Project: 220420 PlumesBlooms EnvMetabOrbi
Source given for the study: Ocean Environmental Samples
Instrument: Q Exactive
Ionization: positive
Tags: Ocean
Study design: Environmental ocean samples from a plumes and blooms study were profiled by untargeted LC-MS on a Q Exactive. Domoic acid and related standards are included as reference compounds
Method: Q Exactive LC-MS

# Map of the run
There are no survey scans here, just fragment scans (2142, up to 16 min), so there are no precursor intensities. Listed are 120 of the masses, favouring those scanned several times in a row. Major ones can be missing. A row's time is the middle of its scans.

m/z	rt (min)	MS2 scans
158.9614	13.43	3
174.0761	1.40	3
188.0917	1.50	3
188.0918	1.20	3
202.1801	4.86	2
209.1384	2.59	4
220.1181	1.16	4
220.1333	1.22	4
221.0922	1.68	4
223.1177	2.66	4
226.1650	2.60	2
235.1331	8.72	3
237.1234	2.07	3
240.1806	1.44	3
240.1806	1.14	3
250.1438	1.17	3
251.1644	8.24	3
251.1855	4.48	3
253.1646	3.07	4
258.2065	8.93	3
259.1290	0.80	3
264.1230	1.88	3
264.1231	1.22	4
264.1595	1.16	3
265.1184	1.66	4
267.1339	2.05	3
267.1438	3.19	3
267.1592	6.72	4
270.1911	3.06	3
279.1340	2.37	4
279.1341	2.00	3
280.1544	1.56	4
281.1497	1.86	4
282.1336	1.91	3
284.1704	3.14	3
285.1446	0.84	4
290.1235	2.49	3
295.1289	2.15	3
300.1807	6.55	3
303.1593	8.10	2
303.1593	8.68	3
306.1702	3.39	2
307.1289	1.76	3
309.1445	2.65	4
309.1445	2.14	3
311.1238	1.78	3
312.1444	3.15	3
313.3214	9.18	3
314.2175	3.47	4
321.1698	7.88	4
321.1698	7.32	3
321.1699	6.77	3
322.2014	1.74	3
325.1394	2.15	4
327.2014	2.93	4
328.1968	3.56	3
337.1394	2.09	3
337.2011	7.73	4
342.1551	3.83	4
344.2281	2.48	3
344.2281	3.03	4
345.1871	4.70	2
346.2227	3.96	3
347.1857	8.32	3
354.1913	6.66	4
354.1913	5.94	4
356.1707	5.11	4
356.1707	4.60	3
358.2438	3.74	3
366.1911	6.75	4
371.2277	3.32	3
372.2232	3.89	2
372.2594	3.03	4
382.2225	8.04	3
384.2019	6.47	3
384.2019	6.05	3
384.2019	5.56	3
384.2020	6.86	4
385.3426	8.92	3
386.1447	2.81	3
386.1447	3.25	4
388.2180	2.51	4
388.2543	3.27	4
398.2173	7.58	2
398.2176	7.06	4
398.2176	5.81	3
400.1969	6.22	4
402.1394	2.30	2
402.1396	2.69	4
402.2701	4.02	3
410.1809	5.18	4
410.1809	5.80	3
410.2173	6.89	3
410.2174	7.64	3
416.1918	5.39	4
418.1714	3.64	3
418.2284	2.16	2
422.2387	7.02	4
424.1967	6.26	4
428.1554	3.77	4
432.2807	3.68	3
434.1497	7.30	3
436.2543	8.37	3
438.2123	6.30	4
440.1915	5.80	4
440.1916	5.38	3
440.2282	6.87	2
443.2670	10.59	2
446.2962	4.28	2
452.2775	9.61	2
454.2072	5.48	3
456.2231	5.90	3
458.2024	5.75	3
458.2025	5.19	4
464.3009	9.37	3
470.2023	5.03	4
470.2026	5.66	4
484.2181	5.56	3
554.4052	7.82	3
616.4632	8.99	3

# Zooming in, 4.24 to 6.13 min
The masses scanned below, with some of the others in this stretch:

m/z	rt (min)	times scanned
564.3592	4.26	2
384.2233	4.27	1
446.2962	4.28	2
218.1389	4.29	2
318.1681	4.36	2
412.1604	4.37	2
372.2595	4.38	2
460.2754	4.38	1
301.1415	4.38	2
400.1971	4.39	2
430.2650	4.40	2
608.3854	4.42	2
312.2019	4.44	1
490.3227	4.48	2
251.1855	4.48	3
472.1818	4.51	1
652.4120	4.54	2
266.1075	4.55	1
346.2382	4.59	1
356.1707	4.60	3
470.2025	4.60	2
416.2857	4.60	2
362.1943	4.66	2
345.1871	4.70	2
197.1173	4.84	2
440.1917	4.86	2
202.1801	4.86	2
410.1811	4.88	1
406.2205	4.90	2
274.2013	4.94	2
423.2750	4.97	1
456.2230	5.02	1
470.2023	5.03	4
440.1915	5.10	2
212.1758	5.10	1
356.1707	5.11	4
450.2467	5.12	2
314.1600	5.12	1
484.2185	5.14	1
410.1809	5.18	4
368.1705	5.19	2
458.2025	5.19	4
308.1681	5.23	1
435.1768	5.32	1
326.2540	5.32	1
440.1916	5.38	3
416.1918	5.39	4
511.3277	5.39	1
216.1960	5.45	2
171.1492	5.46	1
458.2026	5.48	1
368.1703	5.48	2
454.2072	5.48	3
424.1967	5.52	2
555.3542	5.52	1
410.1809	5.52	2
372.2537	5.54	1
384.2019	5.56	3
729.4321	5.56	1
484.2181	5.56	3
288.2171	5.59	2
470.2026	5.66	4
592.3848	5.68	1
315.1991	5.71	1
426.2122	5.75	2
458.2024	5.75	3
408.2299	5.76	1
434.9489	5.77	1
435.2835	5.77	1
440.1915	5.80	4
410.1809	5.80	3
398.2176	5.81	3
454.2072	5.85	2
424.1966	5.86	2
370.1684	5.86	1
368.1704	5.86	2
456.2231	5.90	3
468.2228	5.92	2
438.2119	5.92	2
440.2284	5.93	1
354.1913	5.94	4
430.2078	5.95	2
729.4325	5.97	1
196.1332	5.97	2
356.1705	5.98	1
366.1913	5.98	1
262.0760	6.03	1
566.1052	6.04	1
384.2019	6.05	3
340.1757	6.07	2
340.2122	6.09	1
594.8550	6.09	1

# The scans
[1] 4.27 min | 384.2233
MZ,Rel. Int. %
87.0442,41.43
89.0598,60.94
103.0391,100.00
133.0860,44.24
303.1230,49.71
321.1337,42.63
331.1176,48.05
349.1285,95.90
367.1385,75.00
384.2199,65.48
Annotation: Small ions: 133.0860 C6H13O3+, 103.0391 C4H7O3+, 89.0598 C4H9O2+, 87.0442 C4H7O2+. Commonly read as 133.0860 (polyethylene glycol unit), 89.0598 (polyethylene glycol unit), though other structures fit. Formula: undetermined. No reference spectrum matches.

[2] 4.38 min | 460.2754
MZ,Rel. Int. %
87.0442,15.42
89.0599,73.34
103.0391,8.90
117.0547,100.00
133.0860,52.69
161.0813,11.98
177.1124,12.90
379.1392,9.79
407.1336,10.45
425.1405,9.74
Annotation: [M+NH4]+ of C19H38O11, probably COC(=O)COCCOCCOCCOCCOCCOCCOCCOCCO. Confidence 0.70. Likely class: Carboxylic acids and derivatives.
Peak assignments: 87.0442 C4H7O2+ | 89.0599 C4H9O2+ (piece *CCOCCO) | 103.0391 C4H7O3+ | 117.0547 C5H9O3+ | 133.0860 C6H13O3+ (piece *CCOCCOCCO) | 161.0813 C7H13O4+ | 177.1124 C8H17O4+ (piece *CCOCCOCCOCCO)
Structure candidates for C19H38O11 [M+NH4]+, most likely first: 0.70 COC(=O)COCCOCCOCCOCCOCCOCCOCCOCCO | 0.05 O=C(O)CCOCCOCCOCCOCCOCCOCCOCCOCCO | 0.25 other

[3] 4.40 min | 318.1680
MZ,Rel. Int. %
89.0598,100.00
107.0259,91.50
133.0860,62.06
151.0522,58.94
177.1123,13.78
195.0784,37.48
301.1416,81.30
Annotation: [M+NH4]+ of C12H25ClO6; best candidate, uncertain: OCCOCCOCCOCCOCCOCCCl. Confidence 0.55.
Peak assignments: 89.0598 C4H9O2+ | 107.0259 C4H8ClO+ | 133.0860 C6H13O3+ | 151.0522 C6H12ClO2+ | 301.1416 C12H26ClO6+ (NH3 lost)
Structure candidates for C12H25ClO6 [M+NH4]+, most likely first: 0.55 OCCOCCOCCOCCOCCOCCCl | 0.45 other

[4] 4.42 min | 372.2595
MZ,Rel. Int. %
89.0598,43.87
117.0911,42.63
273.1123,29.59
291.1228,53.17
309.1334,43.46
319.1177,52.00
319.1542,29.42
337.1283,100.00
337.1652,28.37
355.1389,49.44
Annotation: Ion C16H38NO8+, likely [M+NH4]+ of C16H34O8; structure open. Some main peaks are unassigned, so the spectrum may be mixed.

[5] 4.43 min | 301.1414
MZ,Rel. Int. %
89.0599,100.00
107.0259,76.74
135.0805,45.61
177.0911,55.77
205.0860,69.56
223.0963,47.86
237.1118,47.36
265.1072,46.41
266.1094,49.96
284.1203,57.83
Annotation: Appears at about the same time as scan 3, and together they fit one molecule, C12H25ClO6, as [M+NH4]+ there and [M+H]+ here. Going by this scan only: Likely calcium adduct ion: CaC10H26N2O4Na+. Confidence 0.51.

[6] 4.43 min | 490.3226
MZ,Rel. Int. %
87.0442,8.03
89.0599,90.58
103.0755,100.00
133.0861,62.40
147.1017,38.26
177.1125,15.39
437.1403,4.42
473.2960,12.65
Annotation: [M+NH4]+ of C21H44O11, probably COCCOCCOCCOCCOCCOCCOCCOCCOCCOCCO. Confidence 0.74. Likely class: Organooxygen compounds.
Peak assignments: 87.0442 C4H7O2+ | 89.0599 C4H9O2+ | 103.0755 C5H11O2+ (piece *CCOCCOC) | 133.0861 C6H13O3+ | 147.1017 C7H15O3+ (piece *CCOCCOCCOC) | 177.1125 C8H17O4+ | 473.2960 C21H45O11+ (NH3 lost)
Structure candidates for C21H44O11 [M+NH4]+, most likely first: 0.74 COCCOCCOCCOCCOCCOCCOCCOCCOCCOCCO | 0.26 other

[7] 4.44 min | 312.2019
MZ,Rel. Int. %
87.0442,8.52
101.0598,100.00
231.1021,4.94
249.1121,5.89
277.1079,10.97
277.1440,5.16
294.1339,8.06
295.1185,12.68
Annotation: Ion C13H30NO7+, likely [M+NH4]+ of C13H26O7; structure open. A better scan would help confirm this. Confidence 0.92.
Peak assignments: 87.0442 C4H7O2+ | 101.0598 C5H9O2+

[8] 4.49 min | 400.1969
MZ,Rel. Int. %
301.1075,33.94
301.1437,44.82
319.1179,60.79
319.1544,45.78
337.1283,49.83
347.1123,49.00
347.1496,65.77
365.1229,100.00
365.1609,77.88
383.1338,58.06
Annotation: Ion C19H30NO8+, likely [M+NH4]+ of C19H26O8; structure open. Confidence 0.96.
Peak assignments: 301.1075 C17H17O5+ | 301.1437 C18H21O4+ | 319.1179 C17H19O6+ | 319.1544 C18H23O5+ | 337.1283 C17H21O7+ | 347.1496 C19H23O6+ (2 H2O + NH3 lost) | 365.1609 C19H25O7+ (H2O + NH3 lost)

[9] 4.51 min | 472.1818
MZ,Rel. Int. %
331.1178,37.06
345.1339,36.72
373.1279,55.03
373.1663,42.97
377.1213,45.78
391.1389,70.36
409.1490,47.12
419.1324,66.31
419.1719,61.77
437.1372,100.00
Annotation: Ion C21H30NO11+, likely [M+NH4]+ of C21H26O11; structure open. Confidence 0.92.
Peak assignments: 331.1178 C18H19O6+ | 345.1339 C19H21O6+ | 373.1279 C20H21O7+ | 391.1389 C20H23O8+ | 409.1490 C20H25O9+ (CH5NO2 lost)

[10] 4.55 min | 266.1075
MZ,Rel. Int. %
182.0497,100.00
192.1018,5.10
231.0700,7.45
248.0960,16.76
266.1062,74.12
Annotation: [M+H]+ of C11H15N5OS, probably CSc1nc(NCC=C(C)CO)c2[nH]cnc2n1. Confidence 0.79. Likely class: Imidazopyrimidines.
Peak assignments: 182.0497 C6H8N5S+ (piece *Nc1nc(SC)nc2nc[nH]c12) | 231.0700 C11H11N4S+ (H2O + NH3 lost) | 248.0960 C11H14N5S+ (H2O lost) | 266.1062 C11H16N5OS+ precursor
Structure candidates for C11H15N5OS [M+H]+, most likely first: 0.79 CSc1nc(NCC=C(C)CO)c2[nH]cnc2n1 | 0.21 other

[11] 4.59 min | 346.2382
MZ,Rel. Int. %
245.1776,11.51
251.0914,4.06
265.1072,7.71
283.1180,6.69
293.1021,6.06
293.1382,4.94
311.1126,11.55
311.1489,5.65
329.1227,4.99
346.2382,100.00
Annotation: Ion formula C21H32NO3+; adduct and structure open. A better scan would help confirm this.

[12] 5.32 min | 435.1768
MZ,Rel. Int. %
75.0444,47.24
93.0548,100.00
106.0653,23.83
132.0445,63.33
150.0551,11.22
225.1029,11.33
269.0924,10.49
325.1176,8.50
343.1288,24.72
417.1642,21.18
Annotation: Ion C21H27N2O8+, likely [M+H]+ of C21H26N2O8; structure open. Confidence 0.87. Likely class: Benzene and substituted derivatives.
Peak assignments: 75.0444 C3H7O2+ | 93.0548 C3H9O3+ | 106.0653 C7H8N+ | 132.0445 C8H6NO+ | 150.0551 C8H8NO2+ | 225.1029 C14H13N2O+ | 269.0924 C15H13N2O3+ | 325.1176 C18H17N2O4+ | 343.1288 C18H19N2O5+ (C3H8O3 lost)
Structure candidates for C21H26N2O8 [M+H]+, most likely first: 0.20 O=C(Nc1ccc(Cc2ccc(NC(=O)OCC(O)CO)cc2)cc1)OCC(O)CO (in silico) | 0.03 O=C(Nc1ccc(Cc2ccc(NC(=O)OC(CO)CO)cc2)cc1)OC(CO)CO | 0.77 other

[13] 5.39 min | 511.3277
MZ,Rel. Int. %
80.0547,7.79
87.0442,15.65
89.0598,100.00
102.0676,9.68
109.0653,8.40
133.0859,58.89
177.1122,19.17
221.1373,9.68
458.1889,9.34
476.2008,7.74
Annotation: Small ions: 133.0859 C6H13O3+, 109.0653 C7H9O+, 89.0598 C4H9O2+, 87.0442 C4H7O2+. Commonly read as 133.0859 (polyethylene glycol unit), 89.0598 (polyethylene glycol unit), though other structures fit. Tentative formulas, best first: C28H47O8+ 0.12. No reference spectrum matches.

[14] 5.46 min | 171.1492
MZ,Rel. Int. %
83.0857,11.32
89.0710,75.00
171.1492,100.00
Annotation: Ion C9H19N2O+, likely [M+H]+ of C9H18N2O; structure open. Confidence 0.93.
Peak assignments: 83.0857 C6H11+ (C3H8N2O lost) | 89.0710 C3H9N2O+ (C6H10 lost) | 171.1492 C9H19N2O+ precursor
Structure candidates for C9H18N2O [M+H]+, most likely first: 0.08 2-amino-N-cyclohexylpropanamide, CC(N)C(=O)NC1CCCCC1 | 0.04 2-(methylamino)-N-(1-methylcyclopentyl)acetamide, CNCC(=O)NC1(C)CCCC1 | 0.04 1-Cyclohexyl-3-ethylurea, CCNC(=O)NC1CCCCC1 | 0.84 other

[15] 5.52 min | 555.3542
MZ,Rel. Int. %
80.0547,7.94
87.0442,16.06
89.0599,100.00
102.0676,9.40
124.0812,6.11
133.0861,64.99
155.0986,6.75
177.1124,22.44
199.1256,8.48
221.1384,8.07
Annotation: Small ions: 133.0861 C6H13O3+, 89.0599 C4H9O2+, 87.0442 C4H7O2+. Commonly read as 133.0861 (polyethylene glycol unit), 89.0599 (polyethylene glycol unit), though other structures fit. Tentative formulas, best first: C30H51O9+ 0.11. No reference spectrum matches.

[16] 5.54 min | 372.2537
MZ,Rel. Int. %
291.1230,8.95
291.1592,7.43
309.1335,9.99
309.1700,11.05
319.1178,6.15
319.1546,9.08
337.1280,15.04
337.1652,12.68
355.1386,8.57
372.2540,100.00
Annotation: Formula: undetermined. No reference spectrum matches.

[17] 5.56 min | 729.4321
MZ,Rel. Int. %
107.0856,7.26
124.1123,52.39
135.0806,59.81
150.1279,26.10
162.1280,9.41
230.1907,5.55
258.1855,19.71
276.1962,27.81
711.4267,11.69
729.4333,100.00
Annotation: Tentative composition C40H61N2O10+. Confidence 0.56.
Peak assignments: 107.0856 C8H11+ | 124.1123 C8H14N+ | 135.0806 C9H11O+ | 150.1279 C10H16N+ | 162.1280 C11H16N+ | 230.1907 C16H24N+ | 258.1855 C17H24NO+ | 276.1962 C17H26NO2+ | 729.4333 C40H61N2O10+ precursor

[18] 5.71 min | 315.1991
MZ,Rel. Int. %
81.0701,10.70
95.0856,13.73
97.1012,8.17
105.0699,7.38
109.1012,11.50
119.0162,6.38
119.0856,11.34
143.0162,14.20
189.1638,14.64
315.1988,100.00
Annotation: Small ions: 109.1012 C8H13+, 105.0699 C8H9+, 97.1012 C7H13+, 95.0856 C7H11+, 81.0701 C6H9+. Tentative formulas, best first: C17H31O3S+ 0.42. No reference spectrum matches.

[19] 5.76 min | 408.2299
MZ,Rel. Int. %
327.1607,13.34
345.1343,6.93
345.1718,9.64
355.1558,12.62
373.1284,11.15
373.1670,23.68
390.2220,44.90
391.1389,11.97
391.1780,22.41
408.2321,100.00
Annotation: Formula: undetermined. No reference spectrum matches.

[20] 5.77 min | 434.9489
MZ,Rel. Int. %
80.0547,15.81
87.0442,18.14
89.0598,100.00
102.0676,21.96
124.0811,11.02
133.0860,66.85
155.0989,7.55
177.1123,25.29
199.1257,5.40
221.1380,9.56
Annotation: Small ions: 133.0860 C6H13O3+, 89.0598 C4H9O2+, 87.0442 C4H7O2+. Commonly read as 133.0860 (polyethylene glycol unit), 89.0598 (polyethylene glycol unit), though other structures fit. Formula: undetermined. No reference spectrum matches.

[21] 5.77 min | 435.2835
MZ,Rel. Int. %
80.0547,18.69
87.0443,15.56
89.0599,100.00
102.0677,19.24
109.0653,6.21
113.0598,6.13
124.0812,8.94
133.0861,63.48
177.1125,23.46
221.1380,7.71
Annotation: Small ions: 133.0861 C6H13O3+, 113.0598 C6H9O2+, 109.0653 C7H9O+, 89.0599 C4H9O2+, 87.0443 C4H7O2+. Commonly read as 133.0861 (polyethylene glycol unit), 89.0599 (polyethylene glycol unit), though other structures fit. Formula: undetermined. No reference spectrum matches.

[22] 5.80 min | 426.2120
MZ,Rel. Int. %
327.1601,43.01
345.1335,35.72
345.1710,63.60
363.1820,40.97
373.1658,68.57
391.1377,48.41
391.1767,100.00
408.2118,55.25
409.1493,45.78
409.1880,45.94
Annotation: Ion C21H32NO8+, likely [M+NH4]+ of C21H28O8; structure open. Confidence 0.97.
Peak assignments: 327.1601 C20H23O4+ | 345.1335 C19H21O6+ | 345.1710 C20H25O5+ | 373.1658 C21H25O6+ (2 H2O + NH3 lost)

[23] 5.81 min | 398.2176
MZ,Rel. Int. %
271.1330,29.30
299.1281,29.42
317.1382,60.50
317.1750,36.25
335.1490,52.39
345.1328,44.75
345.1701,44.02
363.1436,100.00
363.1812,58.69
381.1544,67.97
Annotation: Ion C20H32NO7+, likely [M+NH4]+ of C20H28O7; structure open. Confidence 0.98.
Peak assignments: 271.1330 C17H19O3+ | 299.1281 C18H19O4+ | 317.1382 C18H21O5+ | 317.1750 C19H25O4+ | 335.1490 C18H23O6+ | 345.1701 C20H25O5+ (2 H2O + NH3 lost) | 363.1812 C20H27O6+ (H2O + NH3 lost)

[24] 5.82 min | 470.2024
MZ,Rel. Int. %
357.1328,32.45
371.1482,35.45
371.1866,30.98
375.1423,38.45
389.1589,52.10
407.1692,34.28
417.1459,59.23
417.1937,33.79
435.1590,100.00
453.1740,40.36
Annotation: Ion C22H32NO10+, likely [M+NH4]+ of C22H28O10; structure open.

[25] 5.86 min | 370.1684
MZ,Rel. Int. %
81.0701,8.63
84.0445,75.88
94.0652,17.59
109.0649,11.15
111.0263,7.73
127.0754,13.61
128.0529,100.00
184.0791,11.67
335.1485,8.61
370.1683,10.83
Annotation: Ion C18H28NO5S+, likely [M+H]+ of C18H27NO5S; structure open. Confidence 0.82.
Peak assignments: 81.0701 C6H9+ | 84.0445 C4H6NO+ | 94.0652 C6H8N+ | 109.0649 C7H9O+ | 111.0263 C6H7S+ | 127.0754 C7H11O2+ | 128.0529 C6H10NS+ | 184.0791 C9H14NOS+ | 370.1683 C18H28NO5S+ precursor

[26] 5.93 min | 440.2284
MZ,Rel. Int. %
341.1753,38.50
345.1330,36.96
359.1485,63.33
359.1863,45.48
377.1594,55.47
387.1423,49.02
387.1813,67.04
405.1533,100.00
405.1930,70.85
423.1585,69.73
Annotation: Ion C22H34NO8+, likely [M+NH4]+ of C22H30O8; structure open. Confidence 0.94.
Peak assignments: 341.1753 C21H25O4+ | 345.1330 C19H21O6+ | 359.1485 C20H23O6+ | 359.1863 C21H27O5+ | 377.1594 C20H25O7+ | 387.1813 C22H27O6+ (2 H2O + NH3 lost)

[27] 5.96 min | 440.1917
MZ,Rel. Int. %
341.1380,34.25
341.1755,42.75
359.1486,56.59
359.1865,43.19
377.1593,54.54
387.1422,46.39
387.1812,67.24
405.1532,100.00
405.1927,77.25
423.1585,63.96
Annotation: Ion C21H30NO9+, likely [M+NH4]+ of C21H26O9; structure open. Confidence 0.97.
Peak assignments: 341.1380 C20H21O5+ | 359.1486 C20H23O6+ | 377.1593 C20H25O7+ (CH5NO2 lost)

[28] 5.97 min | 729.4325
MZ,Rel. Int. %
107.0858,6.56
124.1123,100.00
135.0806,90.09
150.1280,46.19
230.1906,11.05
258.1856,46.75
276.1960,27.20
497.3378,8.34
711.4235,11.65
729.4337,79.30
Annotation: Tentative composition C40H61N2O10+. Confidence 0.56.
Peak assignments: 107.0858 C8H11+ | 124.1123 C8H14N+ | 135.0806 C9H11O+ | 150.1280 C10H16N+ | 230.1906 C16H24N+ | 258.1856 C17H24NO+ | 276.1960 C17H26NO2+ | 497.3378 C30H45N2O4+ | 711.4235 C40H59N2O9+ (H2O lost) | 729.4337 C40H61N2O10+ precursor

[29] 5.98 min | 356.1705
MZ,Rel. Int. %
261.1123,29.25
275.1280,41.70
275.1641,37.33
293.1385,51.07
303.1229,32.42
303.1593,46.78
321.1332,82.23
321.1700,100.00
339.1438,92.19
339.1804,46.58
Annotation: Ion C17H26NO7+, likely [M+NH4]+ of C17H22O7; structure open. Confidence 0.98.
Peak assignments: 261.1123 C15H17O4+ | 275.1280 C16H19O4+ | 293.1385 C16H21O5+ (CH5NO2 lost) | 303.1229 C17H19O5+ (2 H2O + NH3 lost) | 321.1332 C17H21O6+ (H2O + NH3 lost) | 339.1438 C17H23O7+ (NH3 lost)

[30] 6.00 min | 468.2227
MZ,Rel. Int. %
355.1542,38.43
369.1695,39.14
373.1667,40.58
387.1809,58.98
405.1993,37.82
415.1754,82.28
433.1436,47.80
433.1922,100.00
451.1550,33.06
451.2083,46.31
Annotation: Ion formula C23H34NO9+; adduct and structure open. Confidence 0.97.
Peak assignments: 355.1542 C21H23O5+ | 369.1695 C22H25O5+ | 387.1809 C22H27O6+ | 405.1993 C18H31NO9+• | 415.1754 C23H27O7+ (2 H2O + NH3 lost)

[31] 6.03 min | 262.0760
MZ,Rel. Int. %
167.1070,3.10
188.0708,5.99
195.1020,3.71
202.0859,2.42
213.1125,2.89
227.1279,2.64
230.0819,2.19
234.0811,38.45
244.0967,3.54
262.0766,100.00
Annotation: Likely metal adduct ion. Confidence 0.50.

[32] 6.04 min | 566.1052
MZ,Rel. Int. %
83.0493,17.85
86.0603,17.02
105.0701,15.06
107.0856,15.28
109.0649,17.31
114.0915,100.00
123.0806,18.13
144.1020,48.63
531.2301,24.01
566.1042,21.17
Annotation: Small ions: 144.1020 C7H14NO2+, 123.0806 C8H11O+, 114.0915 C6H12NO+, 109.0649 C7H9O+, 107.0856 C8H11+, 105.0701 C8H9+, 86.0603 C4H8NO+, 83.0493 C5H7O+. Formula: undetermined. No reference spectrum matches.

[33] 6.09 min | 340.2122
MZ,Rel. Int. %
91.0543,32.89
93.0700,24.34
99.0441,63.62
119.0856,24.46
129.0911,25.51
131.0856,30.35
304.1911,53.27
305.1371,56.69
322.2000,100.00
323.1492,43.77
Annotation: Ion formula C18H30NO5+; adduct and structure open. Confidence 0.99.
Peak assignments: 91.0543 C7H7+ | 93.0700 C7H9+ | 99.0441 C5H7O2+ | 119.0856 C9H11+ | 129.0911 C7H13O2+ | 131.0856 C10H11+ | 304.1911 C18H26NO3+ (2 H2O lost)

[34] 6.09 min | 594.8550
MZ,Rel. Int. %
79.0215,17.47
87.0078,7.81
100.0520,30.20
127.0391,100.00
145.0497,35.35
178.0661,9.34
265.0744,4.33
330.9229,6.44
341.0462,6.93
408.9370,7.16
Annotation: Small ions: 145.0497 C6H9O4+, 127.0391 C6H7O3+, 87.0078 C3H3O3+. Formula: undetermined. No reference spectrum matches.

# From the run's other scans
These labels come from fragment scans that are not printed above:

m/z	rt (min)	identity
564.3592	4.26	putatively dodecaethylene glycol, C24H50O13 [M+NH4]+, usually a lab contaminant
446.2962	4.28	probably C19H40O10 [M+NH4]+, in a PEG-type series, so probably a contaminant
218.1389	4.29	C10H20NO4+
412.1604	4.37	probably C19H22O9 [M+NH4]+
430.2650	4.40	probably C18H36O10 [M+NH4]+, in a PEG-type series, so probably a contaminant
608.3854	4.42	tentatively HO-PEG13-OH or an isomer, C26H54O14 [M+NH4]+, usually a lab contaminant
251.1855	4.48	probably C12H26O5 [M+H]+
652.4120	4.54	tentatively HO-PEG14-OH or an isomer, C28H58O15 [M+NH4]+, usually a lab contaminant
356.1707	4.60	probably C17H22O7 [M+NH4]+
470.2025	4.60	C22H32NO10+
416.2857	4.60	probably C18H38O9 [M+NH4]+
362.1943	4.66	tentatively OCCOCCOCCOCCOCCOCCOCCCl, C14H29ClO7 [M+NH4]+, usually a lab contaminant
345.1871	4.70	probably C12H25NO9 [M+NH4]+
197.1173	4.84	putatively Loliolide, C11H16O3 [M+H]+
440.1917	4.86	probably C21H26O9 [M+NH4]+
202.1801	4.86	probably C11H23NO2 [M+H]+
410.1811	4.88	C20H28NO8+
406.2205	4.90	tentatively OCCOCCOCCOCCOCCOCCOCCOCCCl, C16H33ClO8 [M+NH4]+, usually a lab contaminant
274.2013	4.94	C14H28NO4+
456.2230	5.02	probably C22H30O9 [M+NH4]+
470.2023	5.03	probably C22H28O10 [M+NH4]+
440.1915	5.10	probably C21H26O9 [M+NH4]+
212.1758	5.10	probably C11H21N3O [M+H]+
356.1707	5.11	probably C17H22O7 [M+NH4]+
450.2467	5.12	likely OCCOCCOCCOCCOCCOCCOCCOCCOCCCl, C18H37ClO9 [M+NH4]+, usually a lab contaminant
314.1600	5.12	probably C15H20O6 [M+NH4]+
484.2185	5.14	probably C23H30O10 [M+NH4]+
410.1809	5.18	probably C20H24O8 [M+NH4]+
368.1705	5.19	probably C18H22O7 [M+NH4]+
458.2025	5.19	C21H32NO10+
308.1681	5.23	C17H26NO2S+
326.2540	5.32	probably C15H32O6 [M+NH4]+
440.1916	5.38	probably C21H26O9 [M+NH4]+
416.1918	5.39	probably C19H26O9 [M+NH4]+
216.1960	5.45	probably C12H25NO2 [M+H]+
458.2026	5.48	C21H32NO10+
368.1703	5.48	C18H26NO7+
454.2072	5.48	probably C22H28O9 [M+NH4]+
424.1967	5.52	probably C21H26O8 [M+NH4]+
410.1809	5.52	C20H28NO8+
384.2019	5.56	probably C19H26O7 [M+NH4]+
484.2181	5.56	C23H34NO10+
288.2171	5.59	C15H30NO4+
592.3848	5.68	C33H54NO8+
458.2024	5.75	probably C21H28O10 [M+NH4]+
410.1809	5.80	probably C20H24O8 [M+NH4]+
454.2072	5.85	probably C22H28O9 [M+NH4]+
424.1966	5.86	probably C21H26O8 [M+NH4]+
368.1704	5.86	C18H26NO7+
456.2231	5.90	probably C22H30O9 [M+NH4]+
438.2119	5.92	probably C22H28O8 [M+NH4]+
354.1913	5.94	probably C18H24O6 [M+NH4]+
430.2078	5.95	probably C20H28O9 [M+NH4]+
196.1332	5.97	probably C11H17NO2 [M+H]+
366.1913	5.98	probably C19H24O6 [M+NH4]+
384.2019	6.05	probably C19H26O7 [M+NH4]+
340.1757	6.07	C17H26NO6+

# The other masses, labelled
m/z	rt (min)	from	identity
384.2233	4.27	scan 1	unknown
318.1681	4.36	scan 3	tentatively OCCOCCOCCOCCOCCOCCCl, C12H25ClO6 [M+NH4]+, usually a lab contaminant
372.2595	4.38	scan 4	probably C16H34O8 [M+NH4]+ (the spectrum may be mixed)
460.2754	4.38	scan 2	likely COC(=O)COCCOCCOCCOCCOCCOCCOCCOCCO, C19H38O11 [M+NH4]+, usually a lab contaminant
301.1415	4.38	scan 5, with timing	probably [M+H]+ of the molecule that gives 318.1681 (tentatively OCCOCCOCCOCCOCCOCCCl), usually a lab contaminant
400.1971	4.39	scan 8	probably C19H26O8 [M+NH4]+
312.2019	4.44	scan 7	probably C13H26O7 [M+NH4]+
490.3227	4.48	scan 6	likely COCCOCCOCCOCCOCCOCCOCCOCCOCCOCCO, C21H44O11 [M+NH4]+, usually a lab contaminant
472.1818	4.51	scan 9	probably C21H26O11 [M+NH4]+
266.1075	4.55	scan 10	likely CSc1nc(NCC=C(C)CO)c2[nH]cnc2n1, C11H15N5OS [M+H]+
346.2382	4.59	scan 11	probably C21H32NO3+
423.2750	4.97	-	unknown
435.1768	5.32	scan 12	probably C21H26N2O8 [M+H]+
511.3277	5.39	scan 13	unknown
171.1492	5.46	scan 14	probably C9H18N2O [M+H]+
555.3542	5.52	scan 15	unknown
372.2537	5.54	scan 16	unknown
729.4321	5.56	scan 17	tentatively C40H61N2O10+
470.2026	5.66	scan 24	probably C22H28O10 [M+NH4]+
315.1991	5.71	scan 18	unknown
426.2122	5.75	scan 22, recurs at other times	probably C21H28O8 [M+NH4]+ (perhaps background, or a peak's tail)
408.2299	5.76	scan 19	unknown
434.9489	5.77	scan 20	unknown
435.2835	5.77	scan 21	unknown
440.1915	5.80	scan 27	probably C21H26O9 [M+NH4]+
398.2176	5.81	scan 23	probably C20H28O7 [M+NH4]+
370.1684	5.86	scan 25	probably C18H27NO5S [M+H]+
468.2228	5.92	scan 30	C23H34NO9+
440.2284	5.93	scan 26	probably C22H30O8 [M+NH4]+
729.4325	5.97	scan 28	tentatively C40H61N2O10+
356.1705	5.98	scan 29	probably C17H22O7 [M+NH4]+
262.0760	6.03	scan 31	probably a metal adduct ion
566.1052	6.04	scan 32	unknown
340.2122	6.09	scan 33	C18H30NO5+
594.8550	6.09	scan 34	unknown

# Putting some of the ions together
- At 4.36 min, 2 masses probably come from one molecule, tentatively OCCOCCOCCOCCOCCOCCCl (C12H25ClO6), usually a lab contaminant: 318.1681 [M+NH4]+ and 301.1415 [M+H]+.